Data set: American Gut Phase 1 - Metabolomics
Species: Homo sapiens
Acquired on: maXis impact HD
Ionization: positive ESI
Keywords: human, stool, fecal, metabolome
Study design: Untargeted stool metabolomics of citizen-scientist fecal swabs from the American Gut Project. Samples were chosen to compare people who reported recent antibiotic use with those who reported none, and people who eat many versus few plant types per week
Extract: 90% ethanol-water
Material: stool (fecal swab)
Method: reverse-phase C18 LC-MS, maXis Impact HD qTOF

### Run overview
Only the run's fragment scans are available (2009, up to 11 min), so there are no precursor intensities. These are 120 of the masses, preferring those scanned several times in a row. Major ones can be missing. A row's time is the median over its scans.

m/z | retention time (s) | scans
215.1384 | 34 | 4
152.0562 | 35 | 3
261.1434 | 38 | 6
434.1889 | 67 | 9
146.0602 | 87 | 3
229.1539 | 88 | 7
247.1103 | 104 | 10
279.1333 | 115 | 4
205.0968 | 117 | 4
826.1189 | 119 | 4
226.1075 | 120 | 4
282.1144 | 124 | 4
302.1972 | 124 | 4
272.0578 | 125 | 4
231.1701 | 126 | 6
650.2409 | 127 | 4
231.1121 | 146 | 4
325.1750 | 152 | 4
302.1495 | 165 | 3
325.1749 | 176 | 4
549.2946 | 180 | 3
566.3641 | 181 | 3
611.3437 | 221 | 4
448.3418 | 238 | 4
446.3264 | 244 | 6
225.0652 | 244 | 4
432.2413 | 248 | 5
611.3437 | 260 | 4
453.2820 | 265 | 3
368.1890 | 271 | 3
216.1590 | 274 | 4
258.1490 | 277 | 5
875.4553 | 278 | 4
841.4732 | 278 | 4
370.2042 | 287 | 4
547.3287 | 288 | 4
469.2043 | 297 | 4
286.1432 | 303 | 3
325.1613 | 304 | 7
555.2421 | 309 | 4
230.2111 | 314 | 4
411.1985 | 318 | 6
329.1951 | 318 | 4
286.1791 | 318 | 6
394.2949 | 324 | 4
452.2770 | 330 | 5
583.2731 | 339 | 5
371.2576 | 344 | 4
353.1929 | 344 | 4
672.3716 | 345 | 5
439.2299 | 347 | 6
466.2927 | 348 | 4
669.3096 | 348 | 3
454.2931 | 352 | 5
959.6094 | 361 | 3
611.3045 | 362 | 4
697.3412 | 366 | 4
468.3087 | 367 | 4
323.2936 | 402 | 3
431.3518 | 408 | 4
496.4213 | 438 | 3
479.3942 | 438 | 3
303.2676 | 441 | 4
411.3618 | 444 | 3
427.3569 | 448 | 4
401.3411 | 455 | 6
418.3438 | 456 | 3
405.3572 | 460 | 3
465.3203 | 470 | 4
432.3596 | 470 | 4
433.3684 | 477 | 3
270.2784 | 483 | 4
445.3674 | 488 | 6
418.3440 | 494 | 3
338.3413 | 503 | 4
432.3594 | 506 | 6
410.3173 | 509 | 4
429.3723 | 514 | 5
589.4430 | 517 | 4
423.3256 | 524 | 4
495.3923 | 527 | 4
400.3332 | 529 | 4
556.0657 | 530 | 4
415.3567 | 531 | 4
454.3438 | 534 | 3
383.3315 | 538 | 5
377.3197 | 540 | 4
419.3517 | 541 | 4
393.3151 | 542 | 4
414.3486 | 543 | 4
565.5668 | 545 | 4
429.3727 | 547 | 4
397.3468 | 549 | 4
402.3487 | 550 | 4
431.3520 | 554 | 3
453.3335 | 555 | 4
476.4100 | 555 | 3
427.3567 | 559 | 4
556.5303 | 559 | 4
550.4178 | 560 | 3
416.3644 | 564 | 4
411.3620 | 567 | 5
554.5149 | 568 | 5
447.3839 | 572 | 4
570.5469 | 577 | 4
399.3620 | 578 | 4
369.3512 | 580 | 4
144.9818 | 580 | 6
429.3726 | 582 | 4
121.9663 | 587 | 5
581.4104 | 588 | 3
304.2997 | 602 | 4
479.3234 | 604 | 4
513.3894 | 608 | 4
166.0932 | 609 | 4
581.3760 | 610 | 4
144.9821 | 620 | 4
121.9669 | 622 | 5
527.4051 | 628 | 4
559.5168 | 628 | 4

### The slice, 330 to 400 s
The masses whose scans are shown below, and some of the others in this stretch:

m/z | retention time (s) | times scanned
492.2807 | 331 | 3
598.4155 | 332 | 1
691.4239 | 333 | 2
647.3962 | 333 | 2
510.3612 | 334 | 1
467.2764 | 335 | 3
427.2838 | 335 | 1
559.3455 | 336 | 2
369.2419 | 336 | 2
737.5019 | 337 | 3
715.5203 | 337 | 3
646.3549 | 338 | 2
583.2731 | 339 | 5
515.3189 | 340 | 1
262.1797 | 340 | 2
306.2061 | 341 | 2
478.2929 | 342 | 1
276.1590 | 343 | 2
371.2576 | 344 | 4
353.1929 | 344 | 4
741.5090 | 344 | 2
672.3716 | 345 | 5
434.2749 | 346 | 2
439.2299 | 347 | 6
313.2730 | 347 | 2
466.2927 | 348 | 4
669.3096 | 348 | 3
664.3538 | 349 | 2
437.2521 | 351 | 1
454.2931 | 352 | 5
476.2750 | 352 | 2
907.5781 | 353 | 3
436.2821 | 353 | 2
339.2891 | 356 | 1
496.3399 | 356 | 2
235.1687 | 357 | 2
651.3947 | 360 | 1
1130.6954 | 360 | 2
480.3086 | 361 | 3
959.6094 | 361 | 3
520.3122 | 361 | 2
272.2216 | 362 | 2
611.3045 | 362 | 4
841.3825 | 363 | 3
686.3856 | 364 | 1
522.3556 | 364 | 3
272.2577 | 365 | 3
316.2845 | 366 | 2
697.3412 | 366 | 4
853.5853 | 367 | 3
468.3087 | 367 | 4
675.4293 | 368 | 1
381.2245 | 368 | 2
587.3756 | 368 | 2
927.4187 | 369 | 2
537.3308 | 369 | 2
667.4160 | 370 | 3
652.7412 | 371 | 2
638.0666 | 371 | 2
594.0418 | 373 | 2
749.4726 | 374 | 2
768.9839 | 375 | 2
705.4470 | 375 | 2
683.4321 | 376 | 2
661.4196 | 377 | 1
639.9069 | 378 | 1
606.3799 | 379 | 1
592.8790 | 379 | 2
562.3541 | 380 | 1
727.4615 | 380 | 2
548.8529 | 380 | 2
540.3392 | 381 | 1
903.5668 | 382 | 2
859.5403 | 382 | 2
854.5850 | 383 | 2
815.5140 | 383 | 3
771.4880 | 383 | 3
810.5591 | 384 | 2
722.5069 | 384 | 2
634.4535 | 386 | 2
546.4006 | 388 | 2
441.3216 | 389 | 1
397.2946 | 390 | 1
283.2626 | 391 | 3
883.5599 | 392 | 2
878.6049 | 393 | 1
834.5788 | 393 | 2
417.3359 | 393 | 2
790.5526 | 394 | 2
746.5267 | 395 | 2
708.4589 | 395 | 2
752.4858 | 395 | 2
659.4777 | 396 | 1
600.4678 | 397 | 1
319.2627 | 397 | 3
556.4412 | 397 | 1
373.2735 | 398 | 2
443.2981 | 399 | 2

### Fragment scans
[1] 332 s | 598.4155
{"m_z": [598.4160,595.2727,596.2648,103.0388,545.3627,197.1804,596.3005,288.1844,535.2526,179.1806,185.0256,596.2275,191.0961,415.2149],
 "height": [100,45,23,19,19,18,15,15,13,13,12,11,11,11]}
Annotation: Fragments with one fitting formula: 103.0388 C4H7O3+.

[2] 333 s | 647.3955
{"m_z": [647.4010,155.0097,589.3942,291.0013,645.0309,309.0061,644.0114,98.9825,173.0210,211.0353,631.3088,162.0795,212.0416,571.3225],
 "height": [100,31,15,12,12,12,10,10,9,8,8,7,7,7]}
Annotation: Unknown.

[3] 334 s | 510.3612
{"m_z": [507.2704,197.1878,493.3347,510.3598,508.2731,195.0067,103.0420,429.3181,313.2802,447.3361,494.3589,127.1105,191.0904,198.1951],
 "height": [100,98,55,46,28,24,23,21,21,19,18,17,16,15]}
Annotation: Precursor loses NH3 to 493.3347.

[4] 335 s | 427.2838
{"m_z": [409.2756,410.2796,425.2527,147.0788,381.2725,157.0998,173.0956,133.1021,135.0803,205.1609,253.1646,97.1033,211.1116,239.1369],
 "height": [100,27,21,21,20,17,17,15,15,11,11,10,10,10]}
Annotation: Composition C27H39O4+; not identified further.

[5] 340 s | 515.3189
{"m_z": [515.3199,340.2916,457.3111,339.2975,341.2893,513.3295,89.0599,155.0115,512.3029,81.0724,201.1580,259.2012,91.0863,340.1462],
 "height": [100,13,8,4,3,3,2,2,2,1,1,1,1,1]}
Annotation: Tentative composition C25H48NaO9+. This ion alone may not settle the call.

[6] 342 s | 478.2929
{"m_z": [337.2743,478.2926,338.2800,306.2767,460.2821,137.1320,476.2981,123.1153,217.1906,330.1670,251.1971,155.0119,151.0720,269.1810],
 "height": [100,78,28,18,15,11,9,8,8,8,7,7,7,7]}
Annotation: Fragments are those of a lysophosphatidylethanolamine. Mass fits LPE 18:2, C23H44NO7P, as [M+H]+.
Fragment ions: m/z 137.1320 C10H17+; m/z 330.1670 C12H29NO7P+ (C11H16 lost); m/z 337.2743 C21H37O3+ (C2H8NO4P lost); m/z 460.2821 C23H43NO6P+ (H2O lost); m/z 478.2926 C23H45NO7P+ precursor

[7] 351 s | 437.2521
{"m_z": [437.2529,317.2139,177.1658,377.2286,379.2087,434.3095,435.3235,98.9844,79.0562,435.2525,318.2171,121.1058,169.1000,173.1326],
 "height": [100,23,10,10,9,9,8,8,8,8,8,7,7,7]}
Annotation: Tentative composition C24H37O7+.

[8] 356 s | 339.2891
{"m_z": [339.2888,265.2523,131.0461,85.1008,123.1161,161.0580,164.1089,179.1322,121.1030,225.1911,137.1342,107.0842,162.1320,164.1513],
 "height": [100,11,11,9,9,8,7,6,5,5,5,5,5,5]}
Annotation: Tentative composition C21H39O3+.

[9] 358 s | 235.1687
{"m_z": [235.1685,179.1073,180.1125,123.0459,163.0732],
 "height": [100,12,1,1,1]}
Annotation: Best structure, with high confidence: 3,5-Ditert-butyl-4-hydroxybenzaldehyde, CC(C)(C)c1cc(C=O)cc(C(C)(C)C)c1O (C15H22O2, [M+H]+).
Structure candidates for C15H22O2 [M+H]+, most likely first: 3,5-Ditert-butyl-4-hydroxybenzaldehyde, CC(C)(C)c1cc(C=O)cc(C(C)(C)C)c1O: 0.91; 3,5-Di-tert-butylsalicylaldehyde, CC(C)(C)c1cc(C=O)c(O)c(C(C)(C)C)c1: 0.05; other: 0.04
Fragment ions: m/z 179.1073 C11H15O2+ (*c1cc(C=O)cc(C(C)(C)C)c1O); m/z 235.1685 C15H23O2+ precursor

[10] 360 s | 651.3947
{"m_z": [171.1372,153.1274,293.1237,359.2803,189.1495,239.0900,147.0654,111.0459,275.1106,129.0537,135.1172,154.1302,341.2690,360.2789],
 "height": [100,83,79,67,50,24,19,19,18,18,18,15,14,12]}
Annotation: Likely formula C32H58O13 ([M+H]+, ion C32H59O13+). Class: Fatty Acyls.
Structure candidates for C32H58O13 [M+H]+, most likely first: Rha-Rha-C10-C10, CCCCCCCC(CC(=O)O)OC(=O)CC(CCCCCCC)OC1OC(C)C(O)C(O)C1OC1OC(C)C(O)C(O)C1O: 0.49; CCCCCCCC(CC(=O)O)OC(=O)CC(CCCCCCC)OC1OC(C)C(O)C(OC2OC(C)C(O)C(O)C2O)C1O: 0.08; other: 0.43
Fragment ions: m/z 129.0537 C6H9O3+; m/z 135.1172 C10H15+; m/z 147.0654 C6H11O4+; m/z 153.1274 C10H17O+; m/z 171.1372 C10H19O2+; m/z 189.1495 C10H21O3+; m/z 293.1237 C12H21O8+; m/z 341.2690 C20H37O4+; m/z 359.2803 C20H39O5+

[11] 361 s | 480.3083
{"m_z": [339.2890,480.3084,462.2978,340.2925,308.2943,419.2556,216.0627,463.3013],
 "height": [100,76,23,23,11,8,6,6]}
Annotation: [M+H]+ of LPE 18:1, C23H46NO7P (rule-based lipid annotation).
Fragment ions: m/z 216.0627 C5H15NO6P+; m/z 308.2943 C20H38NO+ (C3H9O6P lost); m/z 339.2890 C21H39O3+ (C2H8NO4P lost); m/z 419.2556 C21H40O6P+ (C2H7NO lost); m/z 462.2978 C23H45NO6P+ (H2O lost); m/z 480.3084 C23H47NO7P+ precursor

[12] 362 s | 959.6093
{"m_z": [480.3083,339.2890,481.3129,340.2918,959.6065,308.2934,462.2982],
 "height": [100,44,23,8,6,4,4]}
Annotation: Comes out with scan 11, and the two masses fit one molecule, C23H46NO7P, as [M+H]+ there and [2M+H]+ here. The ion is then C46H93N2O14P2+.
Fragment ions: m/z 339.2890 C21H39O3+; m/z 462.2982 C23H45NO6P+; m/z 480.3083 C23H47NO7P+; m/z 959.6065 C46H93N2O14P2+ precursor

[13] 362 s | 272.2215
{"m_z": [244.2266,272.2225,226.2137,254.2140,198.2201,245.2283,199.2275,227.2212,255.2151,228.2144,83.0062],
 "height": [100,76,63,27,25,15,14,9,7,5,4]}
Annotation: Tentative composition C15H30NO3+. A better scan would help confirm this.

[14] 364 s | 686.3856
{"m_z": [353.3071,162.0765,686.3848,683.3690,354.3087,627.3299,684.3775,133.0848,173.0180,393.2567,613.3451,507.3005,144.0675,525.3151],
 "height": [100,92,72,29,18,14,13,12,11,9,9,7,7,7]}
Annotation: Fragments with one fitting formula: 162.0765 C6H12NO4+.

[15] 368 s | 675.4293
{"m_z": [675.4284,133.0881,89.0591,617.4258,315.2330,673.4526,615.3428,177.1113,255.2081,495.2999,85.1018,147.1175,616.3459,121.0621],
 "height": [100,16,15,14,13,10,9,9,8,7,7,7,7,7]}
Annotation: Fragments with one fitting formula: 147.1175 C11H15+, 85.1018 C6H13+.

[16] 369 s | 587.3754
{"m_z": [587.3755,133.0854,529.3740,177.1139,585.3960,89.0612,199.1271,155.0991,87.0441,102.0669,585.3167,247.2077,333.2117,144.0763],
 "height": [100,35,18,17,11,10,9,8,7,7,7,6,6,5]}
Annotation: Fragments with one fitting formula: 144.0763 C5H10N3O2+, 87.0441 C4H7O2+.

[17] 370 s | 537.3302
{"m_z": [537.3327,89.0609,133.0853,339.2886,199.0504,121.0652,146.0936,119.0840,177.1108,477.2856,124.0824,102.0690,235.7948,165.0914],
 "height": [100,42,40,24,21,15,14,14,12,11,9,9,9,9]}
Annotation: Fragments with one fitting formula: 165.0914 C10H13O2+, 121.0652 C8H9O+.

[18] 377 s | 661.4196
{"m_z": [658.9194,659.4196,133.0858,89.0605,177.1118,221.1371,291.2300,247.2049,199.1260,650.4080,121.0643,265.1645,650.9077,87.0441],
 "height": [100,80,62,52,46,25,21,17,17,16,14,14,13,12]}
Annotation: Fragments with one fitting formula: 133.0858 C6H13O3+, 87.0441 C4H7O2+.

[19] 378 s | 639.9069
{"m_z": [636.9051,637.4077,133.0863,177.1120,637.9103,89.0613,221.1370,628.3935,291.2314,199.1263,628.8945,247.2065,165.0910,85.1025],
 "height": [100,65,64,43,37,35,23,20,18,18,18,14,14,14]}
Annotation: Fragments with one fitting formula: 133.0863 C6H13O3+.

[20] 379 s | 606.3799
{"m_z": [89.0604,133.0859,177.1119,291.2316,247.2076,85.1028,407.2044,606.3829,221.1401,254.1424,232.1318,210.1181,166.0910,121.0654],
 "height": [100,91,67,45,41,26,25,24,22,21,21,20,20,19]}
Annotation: Tentative composition C28H57NNaO11+. This ion alone may not settle the call.
Fragment ions: m/z 89.0604 C4H9O2+; m/z 121.0654 C8H9O+; m/z 133.0859 C6H13O3+; m/z 177.1119 C8H17O4+; m/z 221.1401 C13H19NO2+•; m/z 291.2316 C19H31O2+; m/z 606.3829 C28H57NNaO11+ precursor

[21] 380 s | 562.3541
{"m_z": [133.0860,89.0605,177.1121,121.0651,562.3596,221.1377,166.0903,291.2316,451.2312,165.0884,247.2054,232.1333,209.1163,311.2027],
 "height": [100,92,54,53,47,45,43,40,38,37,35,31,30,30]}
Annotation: Fragments with one fitting formula: 133.0860 C6H13O3+, 121.0651 C8H9O+.

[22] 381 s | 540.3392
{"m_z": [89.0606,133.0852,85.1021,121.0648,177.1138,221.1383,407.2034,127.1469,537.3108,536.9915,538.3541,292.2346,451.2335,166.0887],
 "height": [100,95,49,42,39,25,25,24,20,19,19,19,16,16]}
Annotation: Fragments with one fitting formula: 121.0648 C8H9O+.

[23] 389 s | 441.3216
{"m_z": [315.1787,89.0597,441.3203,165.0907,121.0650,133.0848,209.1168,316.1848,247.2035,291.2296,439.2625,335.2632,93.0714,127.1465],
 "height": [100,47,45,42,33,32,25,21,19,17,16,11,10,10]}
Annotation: Fragments with one fitting formula: 121.0650 C8H9O+, 89.0597 C4H9O2+.

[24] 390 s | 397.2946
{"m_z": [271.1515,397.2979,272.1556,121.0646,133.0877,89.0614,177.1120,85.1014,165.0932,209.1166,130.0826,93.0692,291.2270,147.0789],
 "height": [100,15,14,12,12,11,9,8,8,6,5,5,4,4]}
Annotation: Tentative composition C23H41O5+. A better scan would help confirm this.

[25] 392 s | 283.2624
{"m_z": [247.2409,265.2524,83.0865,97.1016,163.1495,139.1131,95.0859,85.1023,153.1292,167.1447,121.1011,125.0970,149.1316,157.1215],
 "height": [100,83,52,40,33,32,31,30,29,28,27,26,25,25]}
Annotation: Composition C18H35O2+; not identified further. A better scan would help confirm this.

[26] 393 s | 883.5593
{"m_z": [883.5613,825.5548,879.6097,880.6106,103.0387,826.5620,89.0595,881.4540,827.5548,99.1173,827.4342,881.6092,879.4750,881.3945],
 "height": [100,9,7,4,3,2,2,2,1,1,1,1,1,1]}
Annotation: Fragments with one fitting formula: 103.0387 C4H7O3+, 99.1173 C7H15+, 89.0595 C4H9O2+.

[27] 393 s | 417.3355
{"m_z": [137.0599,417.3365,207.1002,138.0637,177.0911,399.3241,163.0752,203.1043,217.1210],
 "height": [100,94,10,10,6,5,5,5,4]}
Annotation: Composition C27H45O3+; not identified further.
Fragment ions: m/z 137.0599 C8H9O2+; m/z 163.0752 C10H11O2+; m/z 177.0911 C11H13O2+; m/z 417.3365 C27H45O3+ precursor

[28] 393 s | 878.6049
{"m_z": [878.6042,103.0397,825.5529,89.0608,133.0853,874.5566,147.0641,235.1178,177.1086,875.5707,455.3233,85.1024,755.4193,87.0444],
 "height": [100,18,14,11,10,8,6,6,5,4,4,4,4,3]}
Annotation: Tentative composition C42H88NO17+. This spectrum alone may not be enough to confirm it.

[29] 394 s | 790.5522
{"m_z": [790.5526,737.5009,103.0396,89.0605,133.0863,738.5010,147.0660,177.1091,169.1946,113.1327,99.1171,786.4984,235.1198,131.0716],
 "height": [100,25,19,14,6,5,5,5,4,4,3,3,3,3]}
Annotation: Fragments with one fitting formula: 169.1946 C12H25+, 133.0863 C6H13O3+, 113.1327 C8H17+, 103.0396 C4H7O3+, 99.1171 C7H15+.

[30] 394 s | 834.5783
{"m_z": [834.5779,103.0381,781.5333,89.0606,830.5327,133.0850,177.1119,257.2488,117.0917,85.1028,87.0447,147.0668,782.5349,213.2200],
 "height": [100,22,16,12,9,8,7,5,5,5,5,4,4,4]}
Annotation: Fragments with one fitting formula: 147.0668 C7H7N4+, 117.0917 C6H13O2+, 87.0447 C4H7O2+.

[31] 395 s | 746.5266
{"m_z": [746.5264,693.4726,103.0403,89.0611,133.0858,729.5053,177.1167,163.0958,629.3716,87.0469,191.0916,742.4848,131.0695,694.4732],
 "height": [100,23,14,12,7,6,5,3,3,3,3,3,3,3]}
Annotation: Tentative composition C36H76NO14+. A better scan would help confirm this.

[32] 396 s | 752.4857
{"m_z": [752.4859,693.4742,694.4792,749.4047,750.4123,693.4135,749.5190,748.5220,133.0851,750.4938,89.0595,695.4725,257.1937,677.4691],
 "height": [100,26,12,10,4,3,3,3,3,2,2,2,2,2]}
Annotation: Precursor loses C3H9N to 693.4135. Fragments with one fitting formula: 89.0595 C4H9O2+.

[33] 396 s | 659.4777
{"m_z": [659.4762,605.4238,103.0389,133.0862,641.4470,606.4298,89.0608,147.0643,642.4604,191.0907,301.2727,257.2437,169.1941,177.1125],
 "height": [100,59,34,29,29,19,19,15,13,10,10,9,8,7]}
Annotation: Fragments with one fitting formula: 133.0862 C6H13O3+, 103.0389 C4H7O3+.

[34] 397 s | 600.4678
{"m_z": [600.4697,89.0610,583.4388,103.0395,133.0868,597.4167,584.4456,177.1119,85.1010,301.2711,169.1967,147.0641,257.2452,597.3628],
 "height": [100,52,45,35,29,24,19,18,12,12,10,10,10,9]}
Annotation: Composition C30H66NO10+; not identified further.

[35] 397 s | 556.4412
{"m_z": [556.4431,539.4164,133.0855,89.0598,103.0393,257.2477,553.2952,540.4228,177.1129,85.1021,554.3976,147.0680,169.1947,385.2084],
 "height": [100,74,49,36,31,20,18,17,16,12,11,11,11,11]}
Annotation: [M+NH4]+ of C28H58O9; a weak lead is Octaethylene glycol monododecyl ether, CCCCCCCCCCCCOCCOCCOCCOCCOCCOCCOCCOCCO or something close to it.
Fragment ions: m/z 85.1021 C6H13+; m/z 89.0598 C4H9O2+; m/z 103.0393 C4H7O3+; m/z 133.0855 C6H13O3+; m/z 169.1947 C12H25+; m/z 177.1129 C8H17O4+; m/z 257.2477 C16H33O2+; m/z 539.4164 C28H59O9+ (NH3 lost); m/z 556.4431 C28H62NO9+ precursor

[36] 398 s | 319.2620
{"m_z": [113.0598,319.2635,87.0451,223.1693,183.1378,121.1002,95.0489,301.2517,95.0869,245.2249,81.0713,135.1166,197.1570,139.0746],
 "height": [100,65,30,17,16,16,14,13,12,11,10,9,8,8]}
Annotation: Composition C21H35O2+; not identified further.
Fragment ions: m/z 87.0451 C4H7O2+; m/z 95.0489 C6H7O+; m/z 113.0598 C6H9O2+; m/z 135.1166 C10H15+ (C11H20O2 lost); m/z 139.0746 C8H11O2+ (C13H24 lost); m/z 183.1378 C11H19O2+ (C10H16 lost); m/z 223.1693 C14H23O2+ (C7H12 lost); m/z 301.2517 C21H33O+ (H2O lost); m/z 319.2635 C21H35O2+ precursor

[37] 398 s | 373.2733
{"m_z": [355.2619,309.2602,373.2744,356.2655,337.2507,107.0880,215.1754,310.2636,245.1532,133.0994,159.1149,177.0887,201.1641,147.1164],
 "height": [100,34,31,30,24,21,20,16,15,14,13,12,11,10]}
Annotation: Composition C24H37O3+; not identified further. A better scan would help confirm this.

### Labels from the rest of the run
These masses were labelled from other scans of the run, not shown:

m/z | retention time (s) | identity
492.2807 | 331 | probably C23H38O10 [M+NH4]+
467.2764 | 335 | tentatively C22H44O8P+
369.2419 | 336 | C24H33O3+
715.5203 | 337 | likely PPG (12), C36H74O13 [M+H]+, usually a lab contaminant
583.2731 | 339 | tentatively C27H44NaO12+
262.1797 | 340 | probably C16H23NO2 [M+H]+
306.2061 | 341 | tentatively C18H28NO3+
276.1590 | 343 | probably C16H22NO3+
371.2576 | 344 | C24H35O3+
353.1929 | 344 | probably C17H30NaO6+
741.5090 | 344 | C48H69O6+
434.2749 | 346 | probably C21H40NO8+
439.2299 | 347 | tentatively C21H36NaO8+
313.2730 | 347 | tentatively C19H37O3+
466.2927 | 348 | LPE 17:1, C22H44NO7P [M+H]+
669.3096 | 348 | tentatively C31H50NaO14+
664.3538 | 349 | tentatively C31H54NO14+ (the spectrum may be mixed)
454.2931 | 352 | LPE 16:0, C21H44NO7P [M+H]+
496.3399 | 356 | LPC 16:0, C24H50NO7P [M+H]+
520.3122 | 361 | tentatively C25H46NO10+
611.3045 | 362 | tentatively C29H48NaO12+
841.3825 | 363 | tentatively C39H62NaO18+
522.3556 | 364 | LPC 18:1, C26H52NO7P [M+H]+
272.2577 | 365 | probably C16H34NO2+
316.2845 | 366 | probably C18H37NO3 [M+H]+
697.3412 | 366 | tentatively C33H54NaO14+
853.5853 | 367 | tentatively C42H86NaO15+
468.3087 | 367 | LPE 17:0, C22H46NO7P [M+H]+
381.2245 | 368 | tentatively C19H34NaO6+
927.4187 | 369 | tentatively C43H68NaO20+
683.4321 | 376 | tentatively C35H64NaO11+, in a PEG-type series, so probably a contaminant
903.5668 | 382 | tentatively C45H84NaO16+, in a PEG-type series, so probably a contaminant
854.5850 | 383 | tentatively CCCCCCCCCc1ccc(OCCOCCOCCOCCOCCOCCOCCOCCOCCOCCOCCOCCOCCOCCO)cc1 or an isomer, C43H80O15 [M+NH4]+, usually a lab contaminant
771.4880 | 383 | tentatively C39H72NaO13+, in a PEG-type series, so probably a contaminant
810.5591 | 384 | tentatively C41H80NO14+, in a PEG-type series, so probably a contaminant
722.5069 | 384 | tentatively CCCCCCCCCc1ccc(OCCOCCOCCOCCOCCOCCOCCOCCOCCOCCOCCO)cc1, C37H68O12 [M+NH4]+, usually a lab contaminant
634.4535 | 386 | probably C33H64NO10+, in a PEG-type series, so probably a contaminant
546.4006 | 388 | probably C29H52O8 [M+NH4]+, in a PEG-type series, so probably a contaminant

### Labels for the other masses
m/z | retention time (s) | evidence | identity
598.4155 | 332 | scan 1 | unassigned
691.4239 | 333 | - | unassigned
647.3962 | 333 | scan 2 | unassigned
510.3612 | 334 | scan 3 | unassigned
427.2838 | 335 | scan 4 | probably C27H39O4+
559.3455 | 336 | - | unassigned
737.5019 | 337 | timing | probably [M+Na]+ of the molecule that gives 715.5203 (likely PPG (12)), usually a lab contaminant
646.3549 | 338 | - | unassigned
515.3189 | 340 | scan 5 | tentatively C25H48NaO9+
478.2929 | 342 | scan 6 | LPE 18:2, C23H44NO7P [M+H]+
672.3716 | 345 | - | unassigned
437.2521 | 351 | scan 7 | tentatively C24H37O7+
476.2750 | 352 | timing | probably [M+Na]+ of the molecule that gives 454.2931 (LPE 16:0)
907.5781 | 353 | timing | probably [2M+H]+ of the molecule that gives 454.2931 (LPE 16:0)
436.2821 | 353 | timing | probably [M+H-H2O]+ of the molecule that gives 454.2931 (LPE 16:0)
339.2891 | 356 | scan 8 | tentatively C21H39O3+
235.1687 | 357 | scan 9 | 3,5-Ditert-butyl-4-hydroxybenzaldehyde, C15H22O2 [M+H]+, usually a lab contaminant
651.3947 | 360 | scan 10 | probably C32H58O13 [M+H]+
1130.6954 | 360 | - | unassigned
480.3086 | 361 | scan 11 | LPE 18:1, C23H46NO7P [M+H]+
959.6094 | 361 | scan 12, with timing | probably [2M+H]+ of the molecule that gives 480.3086 (LPE 18:1)
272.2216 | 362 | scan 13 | tentatively C15H30NO3+
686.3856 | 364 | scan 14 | unassigned
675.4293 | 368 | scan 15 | unassigned
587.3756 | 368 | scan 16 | unassigned
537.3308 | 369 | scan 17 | unassigned
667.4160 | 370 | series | likely a PEG-type polymer or detergent, one of a series 44.026 Da apart in neutral mass
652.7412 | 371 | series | likely a PEG-type polymer or detergent, one of a series 44.026 Da apart in neutral mass
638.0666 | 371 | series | likely a PEG-type polymer or detergent, one of a series 44.026 Da apart in neutral mass
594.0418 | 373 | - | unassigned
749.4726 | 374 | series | likely a PEG-type polymer or detergent, one of a series 44.026 Da apart in neutral mass
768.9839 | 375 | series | likely a PEG-type polymer or detergent, one of a series 44.026 Da apart in neutral mass
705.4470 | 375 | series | likely a PEG-type polymer or detergent, one of a series 44.026 Da apart in neutral mass
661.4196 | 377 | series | likely a PEG-type polymer or detergent, one of a series 44.026 Da apart in neutral mass
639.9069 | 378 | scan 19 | unassigned
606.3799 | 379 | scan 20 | tentatively C28H57NNaO11+
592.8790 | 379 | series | likely a PEG-type polymer or detergent, one of a series 44.026 Da apart in neutral mass
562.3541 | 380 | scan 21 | unassigned
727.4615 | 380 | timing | probably [M+Na]+ of the molecule that gives 722.5069 (C37H68O12), usually a lab contaminant
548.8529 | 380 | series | likely a PEG-type polymer or detergent, one of a series 44.026 Da apart in neutral mass
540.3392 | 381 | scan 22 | unassigned
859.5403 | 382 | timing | probably [M+Na]+ of the molecule that gives 854.5850 (C43H80O15), usually a lab contaminant
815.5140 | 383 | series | likely a PEG-type polymer or detergent, one of a series 44.026 Da apart in neutral mass
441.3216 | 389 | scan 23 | unassigned
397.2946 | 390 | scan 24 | tentatively C23H41O5+
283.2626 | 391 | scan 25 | probably C18H35O2+
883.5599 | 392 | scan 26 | unassigned
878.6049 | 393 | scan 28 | tentatively C42H88NO17+
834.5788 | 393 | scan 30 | unassigned
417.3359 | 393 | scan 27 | C27H45O3+
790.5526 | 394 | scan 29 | unassigned
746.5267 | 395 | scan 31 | tentatively C36H76NO14+
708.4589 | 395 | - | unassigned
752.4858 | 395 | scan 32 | unassigned
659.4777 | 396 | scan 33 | unassigned
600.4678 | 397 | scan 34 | probably C30H66NO10+
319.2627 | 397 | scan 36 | C21H35O2+
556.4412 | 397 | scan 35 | tentatively Octaethylene glycol monododecyl ether or an isomer, C28H58O9 [M+NH4]+, usually a lab contaminant
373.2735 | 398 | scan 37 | probably C24H37O3+
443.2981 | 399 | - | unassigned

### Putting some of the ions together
- At 337 s, 2 masses probably come from one molecule, likely PPG (12) (C36H74O13), usually a lab contaminant: 715.5203 [M+H]+ and 737.5019 [M+Na]+.
- At 352 s, 4 masses probably come from one molecule, LPE 16:0 (C21H44NO7P): 454.2931 [M+H]+, 476.2750 [M+Na]+, 436.2821 [M+H-H2O]+ and 907.5781 [2M+H]+.
- At 361 s, 2 masses probably come from one molecule, LPE 18:1 (C23H46NO7P): 480.3086 [M+H]+ and 959.6094 [2M+H]+.
- At 383 s, 2 masses probably come from one molecule, tentatively CCCCCCCCCc1ccc(OCCOCCOCCOCCOCCOCCOCCOCCOCCOCCOCCOCCOCCOCCO)cc1 or an isomer (C43H80O15), usually a lab contaminant: 854.5850 [M+NH4]+ and 859.5403 [M+Na]+.
- At 384 s, 2 masses probably come from one molecule, tentatively CCCCCCCCCc1ccc(OCCOCCOCCOCCOCCOCCOCCOCCOCCOCCOCCO)cc1 (C37H68O12), usually a lab contaminant: 722.5069 [M+NH4]+ and 727.4615 [M+Na]+.